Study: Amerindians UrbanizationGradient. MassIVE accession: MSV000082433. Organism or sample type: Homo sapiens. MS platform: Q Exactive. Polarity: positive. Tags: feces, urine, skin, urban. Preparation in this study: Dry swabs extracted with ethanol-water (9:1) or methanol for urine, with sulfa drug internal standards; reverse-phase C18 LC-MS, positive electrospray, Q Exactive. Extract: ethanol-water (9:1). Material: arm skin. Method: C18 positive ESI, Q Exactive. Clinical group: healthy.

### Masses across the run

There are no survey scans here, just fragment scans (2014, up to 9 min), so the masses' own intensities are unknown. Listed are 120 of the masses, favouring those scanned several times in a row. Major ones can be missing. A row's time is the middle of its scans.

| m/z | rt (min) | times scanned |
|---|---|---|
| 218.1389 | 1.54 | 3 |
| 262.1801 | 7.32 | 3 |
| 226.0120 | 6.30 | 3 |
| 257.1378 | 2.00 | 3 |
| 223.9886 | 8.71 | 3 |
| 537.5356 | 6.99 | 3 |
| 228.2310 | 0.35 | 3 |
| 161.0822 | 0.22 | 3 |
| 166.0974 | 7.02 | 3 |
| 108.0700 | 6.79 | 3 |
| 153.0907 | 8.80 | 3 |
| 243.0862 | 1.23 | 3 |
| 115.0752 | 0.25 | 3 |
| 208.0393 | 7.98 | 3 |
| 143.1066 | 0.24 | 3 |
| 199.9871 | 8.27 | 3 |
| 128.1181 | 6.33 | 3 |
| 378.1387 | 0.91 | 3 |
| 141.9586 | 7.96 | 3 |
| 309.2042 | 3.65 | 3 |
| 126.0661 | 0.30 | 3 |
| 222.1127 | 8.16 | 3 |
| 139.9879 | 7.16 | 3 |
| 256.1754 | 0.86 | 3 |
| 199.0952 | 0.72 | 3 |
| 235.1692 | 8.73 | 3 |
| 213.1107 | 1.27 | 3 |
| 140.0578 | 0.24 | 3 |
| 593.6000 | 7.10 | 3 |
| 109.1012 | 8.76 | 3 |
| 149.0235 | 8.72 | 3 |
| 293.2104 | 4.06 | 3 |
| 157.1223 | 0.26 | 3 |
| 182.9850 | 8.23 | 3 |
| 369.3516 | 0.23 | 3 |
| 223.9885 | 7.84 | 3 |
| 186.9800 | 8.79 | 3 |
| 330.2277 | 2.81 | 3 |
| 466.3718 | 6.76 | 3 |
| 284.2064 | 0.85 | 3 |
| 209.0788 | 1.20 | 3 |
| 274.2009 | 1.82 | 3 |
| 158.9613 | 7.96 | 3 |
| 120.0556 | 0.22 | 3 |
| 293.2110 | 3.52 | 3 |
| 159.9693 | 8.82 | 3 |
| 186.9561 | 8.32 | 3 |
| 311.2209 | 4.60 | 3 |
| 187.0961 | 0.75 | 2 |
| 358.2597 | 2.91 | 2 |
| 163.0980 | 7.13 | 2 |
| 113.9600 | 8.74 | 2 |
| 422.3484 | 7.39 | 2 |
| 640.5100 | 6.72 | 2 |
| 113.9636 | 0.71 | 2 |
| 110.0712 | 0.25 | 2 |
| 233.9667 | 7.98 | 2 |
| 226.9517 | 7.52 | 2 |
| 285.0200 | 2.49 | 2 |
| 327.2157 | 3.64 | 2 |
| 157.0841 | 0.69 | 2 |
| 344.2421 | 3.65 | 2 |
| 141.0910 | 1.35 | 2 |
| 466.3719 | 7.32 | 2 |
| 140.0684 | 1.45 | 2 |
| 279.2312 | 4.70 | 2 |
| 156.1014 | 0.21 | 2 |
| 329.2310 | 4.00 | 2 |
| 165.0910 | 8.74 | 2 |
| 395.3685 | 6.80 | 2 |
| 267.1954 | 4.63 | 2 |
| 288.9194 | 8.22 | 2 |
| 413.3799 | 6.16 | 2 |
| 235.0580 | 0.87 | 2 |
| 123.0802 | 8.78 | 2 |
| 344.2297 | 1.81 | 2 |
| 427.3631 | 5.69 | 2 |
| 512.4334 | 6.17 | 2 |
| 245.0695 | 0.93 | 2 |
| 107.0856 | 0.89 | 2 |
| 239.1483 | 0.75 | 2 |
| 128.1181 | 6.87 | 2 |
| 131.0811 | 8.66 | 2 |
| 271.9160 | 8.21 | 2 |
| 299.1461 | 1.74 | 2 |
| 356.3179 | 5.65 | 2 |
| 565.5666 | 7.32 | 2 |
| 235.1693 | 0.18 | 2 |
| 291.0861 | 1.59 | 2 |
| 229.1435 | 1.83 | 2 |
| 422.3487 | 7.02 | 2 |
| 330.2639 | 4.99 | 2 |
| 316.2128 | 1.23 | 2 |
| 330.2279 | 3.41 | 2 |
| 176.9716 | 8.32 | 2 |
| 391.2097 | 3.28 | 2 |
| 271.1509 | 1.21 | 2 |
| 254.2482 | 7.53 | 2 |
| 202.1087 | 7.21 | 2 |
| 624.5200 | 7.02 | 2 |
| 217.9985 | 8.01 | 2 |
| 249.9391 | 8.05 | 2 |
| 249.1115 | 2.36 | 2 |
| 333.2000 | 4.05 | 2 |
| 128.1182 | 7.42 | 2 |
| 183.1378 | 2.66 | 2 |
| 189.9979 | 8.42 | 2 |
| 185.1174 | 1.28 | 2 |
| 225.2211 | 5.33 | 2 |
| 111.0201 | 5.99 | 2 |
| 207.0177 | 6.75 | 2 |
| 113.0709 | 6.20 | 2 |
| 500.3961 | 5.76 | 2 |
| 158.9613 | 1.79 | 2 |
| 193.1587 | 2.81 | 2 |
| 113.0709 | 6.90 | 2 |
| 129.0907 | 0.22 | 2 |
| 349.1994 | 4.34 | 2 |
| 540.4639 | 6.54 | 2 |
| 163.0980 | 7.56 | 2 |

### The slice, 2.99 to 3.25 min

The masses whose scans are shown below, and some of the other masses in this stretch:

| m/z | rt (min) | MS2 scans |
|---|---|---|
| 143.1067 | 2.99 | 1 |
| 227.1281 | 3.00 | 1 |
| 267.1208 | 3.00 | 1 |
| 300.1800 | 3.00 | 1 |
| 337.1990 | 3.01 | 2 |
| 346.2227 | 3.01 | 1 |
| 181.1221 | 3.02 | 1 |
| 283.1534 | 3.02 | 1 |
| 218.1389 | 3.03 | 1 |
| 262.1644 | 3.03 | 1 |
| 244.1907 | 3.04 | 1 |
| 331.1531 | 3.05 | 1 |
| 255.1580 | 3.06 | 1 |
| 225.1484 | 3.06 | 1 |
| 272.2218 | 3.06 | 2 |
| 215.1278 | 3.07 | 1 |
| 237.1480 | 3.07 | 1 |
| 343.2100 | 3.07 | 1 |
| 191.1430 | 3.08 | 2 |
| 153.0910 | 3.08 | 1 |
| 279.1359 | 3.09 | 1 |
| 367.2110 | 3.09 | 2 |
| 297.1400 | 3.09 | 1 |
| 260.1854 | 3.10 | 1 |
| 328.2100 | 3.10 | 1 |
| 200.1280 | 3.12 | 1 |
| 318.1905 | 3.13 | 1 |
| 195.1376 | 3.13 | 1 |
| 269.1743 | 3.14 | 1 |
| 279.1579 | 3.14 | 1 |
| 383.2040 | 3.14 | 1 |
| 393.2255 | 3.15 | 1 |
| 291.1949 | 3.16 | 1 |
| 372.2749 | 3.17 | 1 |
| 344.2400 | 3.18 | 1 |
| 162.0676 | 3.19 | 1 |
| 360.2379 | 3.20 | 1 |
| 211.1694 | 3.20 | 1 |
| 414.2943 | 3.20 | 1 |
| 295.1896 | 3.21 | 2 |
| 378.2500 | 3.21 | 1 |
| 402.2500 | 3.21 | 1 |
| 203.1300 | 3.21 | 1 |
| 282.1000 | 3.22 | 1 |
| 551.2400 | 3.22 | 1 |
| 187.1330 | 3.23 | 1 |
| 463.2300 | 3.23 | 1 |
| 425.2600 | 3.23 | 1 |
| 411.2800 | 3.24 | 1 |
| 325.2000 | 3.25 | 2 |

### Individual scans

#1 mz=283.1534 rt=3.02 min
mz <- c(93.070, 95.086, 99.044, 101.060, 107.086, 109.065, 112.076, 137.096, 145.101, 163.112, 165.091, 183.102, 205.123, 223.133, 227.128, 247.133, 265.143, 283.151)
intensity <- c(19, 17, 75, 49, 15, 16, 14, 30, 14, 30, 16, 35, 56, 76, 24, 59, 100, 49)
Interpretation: Composition C15H23O5+; not identified further. (p = 1.00).
Annotated peaks: 93.070 C7H9+ | 95.086 C7H11+ | 99.044 C5H7O2+ | 101.060 C5H9O2+ | 107.086 C8H11+ | 109.065 C7H9O+ | 137.096 C9H13O+ | 145.101 C11H13+ | 163.112 C11H15O+ | 165.091 C10H13O2+ | 183.102 C10H15O3+ | 205.123 C13H17O2+ (C2H6O3 lost) | 223.133 C13H19O3+ (C2H4O2 lost) | 227.128 C12H19O4+ (C3H4O lost) | 247.133 C15H19O3+ (2 H2O lost) | 265.143 C15H21O4+ (H2O lost) | 283.151 C15H23O5+ precursor

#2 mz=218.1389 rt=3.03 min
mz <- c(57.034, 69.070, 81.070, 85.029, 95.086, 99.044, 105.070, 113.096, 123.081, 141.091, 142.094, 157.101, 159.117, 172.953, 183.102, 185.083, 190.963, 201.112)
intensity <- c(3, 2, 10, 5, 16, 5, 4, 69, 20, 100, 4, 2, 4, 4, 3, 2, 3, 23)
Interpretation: Composition C10H20NO4+; not identified further. (p = 1.00).
Annotated peaks: 81.070 C6H9+ | 85.029 C4H5O2+ | 95.086 C7H11+ | 99.044 C5H7O2+ | 113.096 C7H13O+ | 141.091 C8H13O2+ (C2H7NO2 lost) | 201.112 C10H17O4+ (NH3 lost)

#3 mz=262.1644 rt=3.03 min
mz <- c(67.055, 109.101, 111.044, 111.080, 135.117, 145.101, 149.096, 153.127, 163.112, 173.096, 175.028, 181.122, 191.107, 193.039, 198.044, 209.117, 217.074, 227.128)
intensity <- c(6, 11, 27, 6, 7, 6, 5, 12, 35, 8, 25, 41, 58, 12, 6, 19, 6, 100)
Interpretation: C12H24NO5+; most likely C12H20O5 as [M+NH4]+. No structure assigned. (p = 0.97).
Annotated peaks: 67.055 C5H7+ | 109.101 C8H13+ | 111.044 C6H7O2+ | 111.080 C7H11O+ | 135.117 C10H15+ | 145.101 C11H13+ | 149.096 C10H13O+ | 153.127 C10H17O+ | 163.112 C11H15O+ | 173.096 C12H13O+ | 181.122 C11H17O2+ | 191.107 C12H15O2+ | 209.117 C12H17O3+ (2 H2O + NH3 lost) | 227.128 C12H19O4+ (H2O + NH3 lost)

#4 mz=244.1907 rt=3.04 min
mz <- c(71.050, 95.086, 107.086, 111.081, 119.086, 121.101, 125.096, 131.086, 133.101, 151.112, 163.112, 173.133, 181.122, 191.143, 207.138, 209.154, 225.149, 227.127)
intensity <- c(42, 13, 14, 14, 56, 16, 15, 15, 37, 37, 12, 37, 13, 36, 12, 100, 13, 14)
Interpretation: C13H26NO3+; most likely C13H22O3 as [M+NH4]+. No structure assigned. (p = 0.95).
Annotated peaks: 71.050 C4H7O+ | 95.086 C7H11+ | 107.086 C8H11+ | 111.081 C7H11O+ | 119.086 C9H11+ | 131.086 C10H11+ | 151.112 C10H15O+ | 163.112 C11H15O+ | 173.133 C13H17+ | 181.122 C11H17O2+ | 191.143 C13H19O+ (2 H2O + NH3 lost) | 209.154 C13H21O2+ (H2O + NH3 lost)

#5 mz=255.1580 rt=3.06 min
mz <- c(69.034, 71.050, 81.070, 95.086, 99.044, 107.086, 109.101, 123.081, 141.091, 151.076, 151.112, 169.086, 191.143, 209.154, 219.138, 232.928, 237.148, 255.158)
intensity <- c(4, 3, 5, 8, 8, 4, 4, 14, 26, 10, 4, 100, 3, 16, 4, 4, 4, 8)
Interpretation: C14H23O4+; most likely C14H22O4 as [M+H]+. No structure assigned. (p = 0.90).
Annotated peaks: 81.070 C6H9+ | 95.086 C7H11+ | 99.044 C5H7O2+ | 141.091 C8H13O2+ | 151.076 C9H11O2+ | 151.112 C10H15O+ | 169.086 C9H13O3+ (C5H10O lost) | 209.154 C13H21O2+ (CH2O2 lost) | 219.138 C14H19O2+ (2 H2O lost) | 255.158 C14H23O4+ precursor

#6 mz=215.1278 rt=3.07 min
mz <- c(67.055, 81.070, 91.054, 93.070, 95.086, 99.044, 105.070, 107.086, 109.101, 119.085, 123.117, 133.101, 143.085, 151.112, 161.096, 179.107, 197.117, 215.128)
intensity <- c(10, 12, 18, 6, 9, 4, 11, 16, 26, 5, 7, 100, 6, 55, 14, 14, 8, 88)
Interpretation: Tentatively the lipid FA 11:2;O2 (C11H18O4, [M+H]+). (p = 0.60).
Annotated peaks: 67.055 C5H7+ | 81.070 C6H9+ | 91.054 C7H7+ | 93.070 C7H9+ | 95.086 C7H11+ | 105.070 C8H9+ | 107.086 C8H11+ | 109.101 C8H13+ | 119.085 C9H11+ | 123.117 C9H15+ (C2H4O4 lost) | 143.085 C11H11+ | 151.112 C10H15O+ (CH2O2 + H2O lost) | 161.096 C11H13O+ (3 H2O lost) | 179.107 C11H15O2+ (2 H2O lost) | 197.117 C11H17O3+ (H2O lost) | 215.128 C11H19O4+ precursor

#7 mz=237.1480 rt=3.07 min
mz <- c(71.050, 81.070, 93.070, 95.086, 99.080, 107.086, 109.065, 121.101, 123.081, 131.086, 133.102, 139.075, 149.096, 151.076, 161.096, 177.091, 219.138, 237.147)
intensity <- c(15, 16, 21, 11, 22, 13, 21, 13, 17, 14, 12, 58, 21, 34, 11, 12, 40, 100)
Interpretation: Appears at about the same time as scan 5, and the two masses fit one molecule, C14H22O4, as [M+H]+ there and [M+H-H2O]+ here. The ion is then C14H21O3+.
Annotated peaks: 71.050 C4H7O+ | 81.070 C6H9+ | 93.070 C7H9+ | 95.086 C7H11+ | 99.080 C6H11O+ | 107.086 C8H11+ | 109.065 C7H9O+ | 131.086 C10H11+ | 139.075 C8H11O2+ (C6H10O lost) | 149.096 C10H13O+ (C4H8O2 lost) | 151.076 C9H11O2+ (C5H10O lost) | 161.096 C11H13O+ (C3H8O2 lost) | 177.091 C11H13O2+ (C3H8O lost) | 219.138 C14H19O2+ (H2O lost) | 237.147 C14H21O3+ precursor

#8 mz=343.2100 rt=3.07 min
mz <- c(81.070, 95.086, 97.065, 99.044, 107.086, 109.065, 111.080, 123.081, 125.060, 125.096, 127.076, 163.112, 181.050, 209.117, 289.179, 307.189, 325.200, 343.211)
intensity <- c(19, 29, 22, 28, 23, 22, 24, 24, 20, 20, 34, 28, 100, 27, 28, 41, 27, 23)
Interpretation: C18H31O6+; most likely C18H30O6 as [M+H]+. No structure assigned. (p = 0.77).
Annotated peaks: 81.070 C6H9+ | 95.086 C7H11+ | 97.065 C6H9O+ | 99.044 C5H7O2+ | 107.086 C8H11+ | 109.065 C7H9O+ | 111.080 C7H11O+ | 125.060 C7H9O2+ | 127.076 C7H11O2+ | 163.112 C11H15O+ | 181.050 C9H9O4+ | 209.117 C12H17O3+ | 289.179 C18H25O3+ (3 H2O lost) | 307.189 C18H27O4+ (2 H2O lost) | 325.200 C18H29O5+ (H2O lost) | 343.211 C18H31O6+ precursor

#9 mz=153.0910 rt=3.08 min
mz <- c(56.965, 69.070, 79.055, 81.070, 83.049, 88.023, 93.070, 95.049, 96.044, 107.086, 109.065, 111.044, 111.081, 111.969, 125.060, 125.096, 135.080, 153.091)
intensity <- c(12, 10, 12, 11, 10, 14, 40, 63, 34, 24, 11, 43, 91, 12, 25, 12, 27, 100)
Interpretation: Composition C9H13O2+; not identified further. (p = 1.00).
Annotated peaks: 69.070 C5H9+ (C4H4O2 lost) | 79.055 C6H7+ (C3H6O2 lost) | 81.070 C6H9+ (C3H4O2 lost) | 83.049 C5H7O+ (C4H6O lost) | 93.070 C7H9+ (C2H4O2 lost) | 95.049 C6H7O+ (C3H6O lost) | 107.086 C8H11+ (CH2O2 lost) | 109.065 C7H9O+ (C2H4O lost) | 111.044 C6H7O2+ (C3H6 lost) | 111.081 C7H11O+ (C2H2O lost) | 125.060 C7H9O2+ (C2H4 lost) | 135.080 C9H11O+ (H2O lost) | 153.091 C9H13O2+ precursor

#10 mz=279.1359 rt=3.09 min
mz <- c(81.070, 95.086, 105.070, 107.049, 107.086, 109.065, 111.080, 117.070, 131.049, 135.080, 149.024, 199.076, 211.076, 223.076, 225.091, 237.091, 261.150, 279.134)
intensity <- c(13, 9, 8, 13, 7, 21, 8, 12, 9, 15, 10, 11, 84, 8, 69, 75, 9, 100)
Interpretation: Low-mass fragments fit 117.070 C9H9+, 107.086 C8H11+, 105.070 C8H9+, 95.086 C7H11+, 81.070 C6H9+. Tentative formulas, best first: C11H23N2O4S+ 0.12.

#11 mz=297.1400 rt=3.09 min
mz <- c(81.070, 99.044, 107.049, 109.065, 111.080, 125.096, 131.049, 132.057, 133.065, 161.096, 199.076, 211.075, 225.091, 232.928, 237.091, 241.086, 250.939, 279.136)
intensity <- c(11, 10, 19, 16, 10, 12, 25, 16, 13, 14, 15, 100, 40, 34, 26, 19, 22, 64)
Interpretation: Low-mass fragments fit 81.070 C6H9+.

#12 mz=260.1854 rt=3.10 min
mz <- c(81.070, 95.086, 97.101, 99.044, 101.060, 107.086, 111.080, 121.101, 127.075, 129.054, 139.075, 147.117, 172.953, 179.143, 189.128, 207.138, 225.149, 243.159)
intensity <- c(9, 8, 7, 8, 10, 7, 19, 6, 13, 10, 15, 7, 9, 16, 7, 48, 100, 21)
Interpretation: Composition C13H26NO4+; not identified further. (p = 1.00).
Annotated peaks: 81.070 C6H9+ | 95.086 C7H11+ | 97.101 C7H13+ | 99.044 C5H7O2+ | 101.060 C5H9O2+ | 107.086 C8H11+ | 111.080 C7H11O+ | 127.075 C7H11O2+ | 129.054 C6H9O3+ | 139.075 C8H11O2+ | 147.117 C11H15+ | 179.143 C12H19O+ | 189.128 C13H17O+ | 207.138 C13H19O2+ (2 H2O + NH3 lost) | 225.149 C13H21O3+ (H2O + NH3 lost) | 243.159 C13H23O4+ (NH3 lost)

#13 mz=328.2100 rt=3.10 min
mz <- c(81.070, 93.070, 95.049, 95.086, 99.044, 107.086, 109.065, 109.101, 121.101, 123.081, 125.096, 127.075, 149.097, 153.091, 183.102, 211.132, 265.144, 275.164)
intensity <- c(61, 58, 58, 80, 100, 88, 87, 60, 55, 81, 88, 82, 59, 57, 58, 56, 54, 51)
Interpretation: Tentative composition C17H30NO5+. This scan alone may not settle the call. (p = 0.81).
Annotated peaks: 81.070 C6H9+ | 93.070 C7H9+ | 95.049 C6H7O+ | 95.086 C7H11+ | 99.044 C5H7O2+ | 107.086 C8H11+ | 109.065 C7H9O+ | 109.101 C8H13+ | 127.075 C7H11O2+ | 149.097 C10H13O+ | 153.091 C9H13O2+ | 183.102 C10H15O3+ | 211.132 C12H19O3+ | 265.144 C15H21O4+ | 275.164 C17H23O3+ (2 H2O + NH3 lost)

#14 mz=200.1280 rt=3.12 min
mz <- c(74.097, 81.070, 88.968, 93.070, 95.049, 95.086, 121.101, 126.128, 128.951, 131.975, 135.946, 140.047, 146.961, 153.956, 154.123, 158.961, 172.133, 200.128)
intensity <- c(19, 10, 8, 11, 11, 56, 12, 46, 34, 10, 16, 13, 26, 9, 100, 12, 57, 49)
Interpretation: Composition C10H18NO3+; not identified further. (p = 0.99).
Annotated peaks: 74.097 C4H12N+ | 81.070 C6H9+ | 93.070 C7H9+ | 95.049 C6H7O+ | 95.086 C7H11+ | 126.128 C8H16N+ (C2H2O3 lost) | 140.047 C7H8O3+• | 154.123 C9H16NO+ (CH2O2 lost) | 172.133 C9H18NO2+ (CO lost) | 200.128 C10H18NO3+ precursor

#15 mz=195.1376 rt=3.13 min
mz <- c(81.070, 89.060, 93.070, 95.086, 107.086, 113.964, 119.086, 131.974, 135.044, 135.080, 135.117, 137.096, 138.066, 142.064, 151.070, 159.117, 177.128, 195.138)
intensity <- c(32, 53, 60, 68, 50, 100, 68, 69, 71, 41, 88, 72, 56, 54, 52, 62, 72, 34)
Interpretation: Composition C12H19O2+; not identified further. (p = 1.00).
Annotated peaks: 81.070 C6H9+ | 93.070 C7H9+ | 95.086 C7H11+ | 107.086 C8H11+ (C4H8O2 lost) | 119.086 C9H11+ (C3H8O2 lost) | 135.080 C9H11O+ (C3H8O lost) | 135.117 C10H15+ (C2H4O2 lost) | 137.096 C9H13O+ (C3H6O lost) | 159.117 C12H15+ (2 H2O lost) | 177.128 C12H17O+ (H2O lost) | 195.138 C12H19O2+ precursor

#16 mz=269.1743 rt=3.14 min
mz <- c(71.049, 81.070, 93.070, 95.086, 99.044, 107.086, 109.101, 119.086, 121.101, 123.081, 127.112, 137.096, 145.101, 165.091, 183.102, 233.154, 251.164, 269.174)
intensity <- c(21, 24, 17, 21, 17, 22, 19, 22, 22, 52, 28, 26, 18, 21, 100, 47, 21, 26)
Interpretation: Composition C15H25O4+; not identified further. (p = 1.00).
Annotated peaks: 71.049 C4H7O+ | 81.070 C6H9+ | 93.070 C7H9+ | 95.086 C7H11+ | 99.044 C5H7O2+ | 107.086 C8H11+ | 109.101 C8H13+ | 119.086 C9H11+ | 127.112 C8H15O+ | 137.096 C9H13O+ | 145.101 C11H13+ | 165.091 C10H13O2+ | 183.102 C10H15O3+ (C5H10O lost) | 233.154 C15H21O2+ (2 H2O lost) | 251.164 C15H23O3+ (H2O lost) | 269.174 C15H25O4+ precursor

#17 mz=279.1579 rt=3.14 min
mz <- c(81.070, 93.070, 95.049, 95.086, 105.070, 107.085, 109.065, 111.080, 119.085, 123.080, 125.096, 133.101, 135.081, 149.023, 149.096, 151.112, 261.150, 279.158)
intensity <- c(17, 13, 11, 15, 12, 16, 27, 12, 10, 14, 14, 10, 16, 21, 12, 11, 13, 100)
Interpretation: Composition C16H23O4+; not identified further. (p = 1.00).
Annotated peaks: 81.070 C6H9+ | 93.070 C7H9+ | 95.049 C6H7O+ | 95.086 C7H11+ | 105.070 C8H9+ | 107.085 C8H11+ | 109.065 C7H9O+ | 111.080 C7H11O+ | 119.085 C9H11+ | 135.081 C9H11O+ | 149.023 C8H5O3+ | 149.096 C10H13O+ | 151.112 C10H15O+ | 261.150 C16H21O3+ (H2O lost) | 279.158 C16H23O4+ precursor

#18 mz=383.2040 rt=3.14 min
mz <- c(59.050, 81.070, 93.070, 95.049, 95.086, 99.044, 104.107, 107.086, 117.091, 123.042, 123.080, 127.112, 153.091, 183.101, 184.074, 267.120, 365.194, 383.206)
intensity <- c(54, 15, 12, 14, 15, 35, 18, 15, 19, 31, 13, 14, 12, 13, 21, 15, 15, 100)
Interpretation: Neutral losses: H2O to 365.194. Low-mass fragments fit 107.086 C8H11+, 104.107 C5H14NO+, 95.086 C7H11+, 93.070 C7H9+, 81.070 C6H9+, 59.050 C3H7O+. Commonly read as 104.107 (choline), though other structures fit.

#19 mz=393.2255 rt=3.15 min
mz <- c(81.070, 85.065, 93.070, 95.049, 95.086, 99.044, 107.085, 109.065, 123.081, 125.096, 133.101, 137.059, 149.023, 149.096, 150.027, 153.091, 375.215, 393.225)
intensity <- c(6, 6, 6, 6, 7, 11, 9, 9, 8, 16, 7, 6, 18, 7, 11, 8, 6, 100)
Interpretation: Tentative composition C22H33O6+. This scan alone may not settle the call. (p = 0.57).
Annotated peaks: 81.070 C6H9+ | 85.065 C5H9O+ | 93.070 C7H9+ | 95.049 C6H7O+ | 95.086 C7H11+ | 99.044 C5H7O2+ | 107.085 C8H11+ | 109.065 C7H9O+ | 137.059 C8H9O2+ | 149.023 C8H5O3+ | 149.096 C10H13O+ | 153.091 C9H13O2+ | 375.215 C22H31O5+ (H2O lost) | 393.225 C22H33O6+ precursor

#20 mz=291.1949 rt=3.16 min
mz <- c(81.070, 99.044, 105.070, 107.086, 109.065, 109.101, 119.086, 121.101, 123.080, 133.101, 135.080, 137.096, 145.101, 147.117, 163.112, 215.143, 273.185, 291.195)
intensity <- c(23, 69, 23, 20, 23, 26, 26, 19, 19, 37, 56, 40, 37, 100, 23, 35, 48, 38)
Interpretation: Composition C18H27O3+; not identified further. (p = 1.00).
Annotated peaks: 81.070 C6H9+ | 99.044 C5H7O2+ | 105.070 C8H9+ | 107.086 C8H11+ | 109.065 C7H9O+ | 109.101 C8H13+ | 119.086 C9H11+ | 135.080 C9H11O+ | 137.096 C9H13O+ | 145.101 C11H13+ | 147.117 C11H15+ | 163.112 C11H15O+ | 215.143 C15H19O+ (C3H8O2 lost) | 273.185 C18H25O2+ (H2O lost) | 291.195 C18H27O3+ precursor

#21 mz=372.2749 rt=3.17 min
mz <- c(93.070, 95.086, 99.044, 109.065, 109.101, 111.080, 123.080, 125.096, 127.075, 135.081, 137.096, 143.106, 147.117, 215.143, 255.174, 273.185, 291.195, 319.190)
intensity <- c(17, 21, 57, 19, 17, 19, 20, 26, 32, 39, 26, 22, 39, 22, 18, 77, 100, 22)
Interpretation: C20H38NO5+; most likely C20H34O5 as [M+NH4]+. No structure assigned. This scan alone may not settle the call. (p = 0.78).
Annotated peaks: 93.070 C7H9+ | 95.086 C7H11+ | 99.044 C5H7O2+ | 109.065 C7H9O+ | 109.101 C8H13+ | 111.080 C7H11O+ | 127.075 C7H11O2+ | 135.081 C9H11O+ | 137.096 C9H13O+ | 143.106 C8H15O2+ | 147.117 C11H15+ | 255.174 C18H23O+ | 273.185 C18H25O2+ | 291.195 C18H27O3+

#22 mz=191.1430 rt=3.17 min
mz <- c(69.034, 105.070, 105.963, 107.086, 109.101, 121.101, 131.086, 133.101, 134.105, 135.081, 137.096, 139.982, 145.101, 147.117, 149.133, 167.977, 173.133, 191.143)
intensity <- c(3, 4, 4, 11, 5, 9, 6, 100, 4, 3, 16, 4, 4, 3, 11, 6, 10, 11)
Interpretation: Elutes with scan 4, and the two masses fit one molecule, C13H22O3, as [M+NH4]+ there and [M+H-2H2O]+ here. So this ion is probably C13H19O+.
Annotated peaks: 105.070 C8H9+ (C5H10O lost) | 107.086 C8H11+ (C5H8O lost) | 109.101 C8H13+ (C5H6O lost) | 131.086 C10H11+ (C3H8O lost) | 137.096 C9H13O+ (C4H6 lost) | 145.101 C11H13+ (C2H6O lost) | 149.133 C11H17+ (C2H2O lost) | 173.133 C13H17+ (H2O lost) | 191.143 C13H19O+ precursor

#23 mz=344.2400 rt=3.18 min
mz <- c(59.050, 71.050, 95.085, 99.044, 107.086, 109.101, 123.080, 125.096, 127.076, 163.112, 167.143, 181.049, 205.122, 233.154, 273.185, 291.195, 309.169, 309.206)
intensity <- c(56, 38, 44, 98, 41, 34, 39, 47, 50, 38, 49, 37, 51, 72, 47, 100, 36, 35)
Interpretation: Low-mass fragments fit 109.101 C8H13+, 107.086 C8H11+, 95.085 C7H11+, 71.050 C4H7O+, 59.050 C3H7O+.

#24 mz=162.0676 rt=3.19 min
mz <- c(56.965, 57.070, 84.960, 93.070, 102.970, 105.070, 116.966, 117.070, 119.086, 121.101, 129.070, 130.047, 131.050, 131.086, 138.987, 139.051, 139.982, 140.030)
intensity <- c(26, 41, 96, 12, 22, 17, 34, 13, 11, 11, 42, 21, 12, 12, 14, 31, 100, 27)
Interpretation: Low-mass fragments fit 129.070 C10H9+, 117.070 C9H9+, 105.070 C8H9+, 93.070 C7H9+, 57.070 C4H9+.

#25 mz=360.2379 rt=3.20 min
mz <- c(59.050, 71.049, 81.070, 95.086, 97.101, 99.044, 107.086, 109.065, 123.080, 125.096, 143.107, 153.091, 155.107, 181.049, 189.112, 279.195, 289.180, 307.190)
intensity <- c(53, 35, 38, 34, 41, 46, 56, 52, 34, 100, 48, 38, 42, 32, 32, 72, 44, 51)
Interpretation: C18H34NO6+; most likely C18H30O6 as [M+NH4]+. No structure assigned. (p = 0.96).
Annotated peaks: 59.050 C3H7O+ | 71.049 C4H7O+ | 81.070 C6H9+ | 95.086 C7H11+ | 97.101 C7H13+ | 99.044 C5H7O2+ | 107.086 C8H11+ | 109.065 C7H9O+ | 143.107 C8H15O2+ | 153.091 C9H13O2+ | 155.107 C9H15O2+ | 181.049 C9H9O4+ | 189.112 C9H17O4+ | 279.195 C17H27O3+ | 289.180 C18H25O3+ | 307.190 C18H27O4+ (2 H2O + NH3 lost)

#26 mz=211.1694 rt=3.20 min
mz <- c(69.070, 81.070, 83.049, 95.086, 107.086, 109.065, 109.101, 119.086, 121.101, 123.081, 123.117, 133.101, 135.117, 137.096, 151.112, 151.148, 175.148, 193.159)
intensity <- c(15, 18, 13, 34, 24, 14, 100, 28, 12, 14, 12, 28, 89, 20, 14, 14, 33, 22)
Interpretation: C13H23O2+; most likely C13H22O2 as [M+H]+. No structure assigned. (p = 0.83).
Annotated peaks: 69.070 C5H9+ | 81.070 C6H9+ | 83.049 C5H7O+ | 95.086 C7H11+ | 107.086 C8H11+ | 109.065 C7H9O+ | 109.101 C8H13+ | 123.117 C9H15+ (C4H8O2 lost) | 135.117 C10H15+ (C3H8O2 lost) | 137.096 C9H13O+ (C4H10O lost) | 151.112 C10H15O+ (C3H8O lost) | 151.148 C11H19+ (C2H4O2 lost) | 175.148 C13H19+ (2 H2O lost) | 193.159 C13H21O+ (H2O lost)

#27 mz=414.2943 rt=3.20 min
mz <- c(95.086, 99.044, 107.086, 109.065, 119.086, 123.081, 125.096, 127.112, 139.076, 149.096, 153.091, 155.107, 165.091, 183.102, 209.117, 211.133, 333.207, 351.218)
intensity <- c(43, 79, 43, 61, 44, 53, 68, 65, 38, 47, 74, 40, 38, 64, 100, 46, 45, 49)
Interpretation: Low-mass fragments fit 119.086 C9H11+, 107.086 C8H11+, 95.086 C7H11+.

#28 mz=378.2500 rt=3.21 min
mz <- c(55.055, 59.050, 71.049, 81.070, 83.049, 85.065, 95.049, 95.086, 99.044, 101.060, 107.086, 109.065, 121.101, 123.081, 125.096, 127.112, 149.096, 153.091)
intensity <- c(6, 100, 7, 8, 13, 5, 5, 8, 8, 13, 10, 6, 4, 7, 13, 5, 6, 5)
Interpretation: C18H36NO7+; most likely C18H32O7 as [M+NH4]+. No structure assigned. (p = 0.98).
Annotated peaks: 55.055 C4H7+ | 59.050 C3H7O+ | 71.049 C4H7O+ | 81.070 C6H9+ | 83.049 C5H7O+ | 85.065 C5H9O+ | 95.049 C6H7O+ | 95.086 C7H11+ | 99.044 C5H7O2+ | 101.060 C5H9O2+ | 107.086 C8H11+ | 109.065 C7H9O+ | 127.112 C8H15O+ | 149.096 C10H13O+ | 153.091 C9H13O2+

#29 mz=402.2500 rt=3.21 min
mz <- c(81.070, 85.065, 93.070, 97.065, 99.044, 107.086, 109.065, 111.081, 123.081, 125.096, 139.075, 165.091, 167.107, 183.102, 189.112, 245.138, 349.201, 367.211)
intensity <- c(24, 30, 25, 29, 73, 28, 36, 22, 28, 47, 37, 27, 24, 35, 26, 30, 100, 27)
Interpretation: C20H36NO7+; most likely C20H32O7 as [M+NH4]+. No structure assigned. (p = 0.96).
Annotated peaks: 81.070 C6H9+ | 85.065 C5H9O+ | 93.070 C7H9+ | 97.065 C6H9O+ | 99.044 C5H7O2+ | 107.086 C8H11+ | 109.065 C7H9O+ | 111.081 C7H11O+ | 139.075 C8H11O2+ | 165.091 C10H13O2+ | 167.107 C10H15O2+ | 183.102 C10H15O3+ | 189.112 C9H17O4+ | 245.138 C12H21O5+ | 349.201 C20H29O5+ (2 H2O + NH3 lost) | 367.211 C20H31O6+ (H2O + NH3 lost)

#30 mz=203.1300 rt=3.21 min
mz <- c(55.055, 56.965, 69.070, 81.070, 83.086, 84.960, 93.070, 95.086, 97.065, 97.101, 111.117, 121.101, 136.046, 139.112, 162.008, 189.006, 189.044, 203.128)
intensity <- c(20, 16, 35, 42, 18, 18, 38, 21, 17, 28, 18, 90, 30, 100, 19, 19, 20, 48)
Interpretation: C10H19O4+; most likely C10H18O4 as [M+H]+. No structure assigned. (p = 0.85).
Annotated peaks: 55.055 C4H7+ | 69.070 C5H9+ | 81.070 C6H9+ | 83.086 C6H11+ | 93.070 C7H9+ | 95.086 C7H11+ | 97.065 C6H9O+ | 97.101 C7H13+ | 111.117 C8H15+ (C2H4O4 lost) | 139.112 C9H15O+ (CH2O2 + H2O lost) | 203.128 C10H19O4+ precursor

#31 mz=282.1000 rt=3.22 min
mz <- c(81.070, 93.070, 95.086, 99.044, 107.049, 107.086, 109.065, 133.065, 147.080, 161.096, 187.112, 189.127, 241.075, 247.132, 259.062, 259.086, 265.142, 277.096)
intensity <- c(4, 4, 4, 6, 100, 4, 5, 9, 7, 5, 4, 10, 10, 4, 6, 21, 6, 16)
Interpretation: Tentative formulas, best first: C13H17ClN3O2+ 0.28.

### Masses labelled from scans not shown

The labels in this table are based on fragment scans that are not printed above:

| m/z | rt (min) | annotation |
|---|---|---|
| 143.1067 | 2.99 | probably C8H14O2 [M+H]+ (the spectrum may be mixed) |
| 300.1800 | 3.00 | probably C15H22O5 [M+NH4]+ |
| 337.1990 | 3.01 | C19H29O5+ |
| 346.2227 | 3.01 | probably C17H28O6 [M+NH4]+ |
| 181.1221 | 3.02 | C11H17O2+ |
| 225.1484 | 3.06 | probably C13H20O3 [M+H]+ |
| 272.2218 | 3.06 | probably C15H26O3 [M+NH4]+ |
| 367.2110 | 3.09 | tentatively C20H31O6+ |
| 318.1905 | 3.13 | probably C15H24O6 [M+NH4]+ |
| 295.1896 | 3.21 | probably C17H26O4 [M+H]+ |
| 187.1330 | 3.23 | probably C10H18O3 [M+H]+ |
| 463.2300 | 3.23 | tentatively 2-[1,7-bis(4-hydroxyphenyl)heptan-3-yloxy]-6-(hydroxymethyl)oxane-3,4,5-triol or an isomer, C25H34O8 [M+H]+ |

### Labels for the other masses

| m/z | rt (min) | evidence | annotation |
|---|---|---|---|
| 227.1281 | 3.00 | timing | probably [M+H-H2O]+ of the molecule that gives 262.1644 (C12H20O5) |
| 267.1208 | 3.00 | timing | probably [M+Na]+ of the molecule that gives 262.1644 (C12H20O5) |
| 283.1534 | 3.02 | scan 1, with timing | probably [M+H]+ of the molecule that gives 300.1800 (C15H22O5) |
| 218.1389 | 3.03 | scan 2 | C10H20NO4+ |
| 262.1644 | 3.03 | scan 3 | probably C12H20O5 [M+NH4]+ |
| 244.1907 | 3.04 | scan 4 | probably C13H22O3 [M+NH4]+ |
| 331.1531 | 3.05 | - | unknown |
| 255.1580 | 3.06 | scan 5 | probably C14H22O4 [M+H]+ |
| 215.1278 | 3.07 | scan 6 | tentatively FA 11:2;O2, C11H18O4 [M+H]+ |
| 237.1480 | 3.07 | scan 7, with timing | probably [M+H-H2O]+ of the molecule that gives 255.1580 (C14H22O4) |
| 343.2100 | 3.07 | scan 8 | probably C18H30O6 [M+H]+ |
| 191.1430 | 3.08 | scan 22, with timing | probably [M+H-2H2O]+ of the molecule that gives 244.1907 (C13H22O3) |
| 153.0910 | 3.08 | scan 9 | C9H13O2+ |
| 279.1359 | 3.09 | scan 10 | unknown |
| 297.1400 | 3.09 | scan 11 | unknown |
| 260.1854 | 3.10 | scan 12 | C13H26NO4+ |
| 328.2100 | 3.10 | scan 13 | tentatively C17H30NO5+ |
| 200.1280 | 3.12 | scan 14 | C10H18NO3+ |
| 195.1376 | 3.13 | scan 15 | C12H19O2+ |
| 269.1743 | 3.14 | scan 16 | C15H25O4+ |
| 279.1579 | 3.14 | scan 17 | C16H23O4+ |
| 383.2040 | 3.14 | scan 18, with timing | probably [M+Na]+ of the molecule that gives 378.2500 (C18H32O7) |
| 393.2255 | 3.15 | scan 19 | tentatively C22H33O6+ |
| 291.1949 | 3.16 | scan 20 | C18H27O3+ |
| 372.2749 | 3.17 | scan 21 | probably C20H34O5 [M+NH4]+ |
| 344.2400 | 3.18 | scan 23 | unknown |
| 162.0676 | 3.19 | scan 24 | unknown |
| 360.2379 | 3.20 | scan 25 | probably C18H30O6 [M+NH4]+ |
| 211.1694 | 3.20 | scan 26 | probably C13H22O2 [M+H]+ |
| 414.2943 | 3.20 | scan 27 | unknown |
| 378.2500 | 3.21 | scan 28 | probably C18H32O7 [M+NH4]+ |
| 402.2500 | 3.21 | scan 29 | probably C20H32O7 [M+NH4]+ |
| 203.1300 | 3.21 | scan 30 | probably C10H18O4 [M+H]+ |
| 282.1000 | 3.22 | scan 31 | unknown |
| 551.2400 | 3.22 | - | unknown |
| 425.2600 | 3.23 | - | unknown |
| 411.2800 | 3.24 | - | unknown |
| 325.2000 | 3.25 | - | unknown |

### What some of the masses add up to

- At 3.00 min, 2 masses probably come from one molecule, C15H22O5: 300.1800 [M+NH4]+ and 283.1534 [M+H]+.
- At 3.03 min, 3 masses probably come from one molecule, C12H20O5: 262.1644 [M+NH4]+, 267.1208 [M+Na]+ and 227.1281 [M+H-H2O]+.
- At 3.04 min, 2 masses probably come from one molecule, C13H22O3: 244.1907 [M+NH4]+ and 191.1430 [M+H-2H2O]+.
- At 3.06 min, 2 masses probably come from one molecule, C14H22O4: 255.1580 [M+H]+ and 237.1480 [M+H-H2O]+.
- At 3.21 min, 2 masses probably come from one molecule, C18H32O7: 378.2500 [M+NH4]+ and 383.2040 [M+Na]+.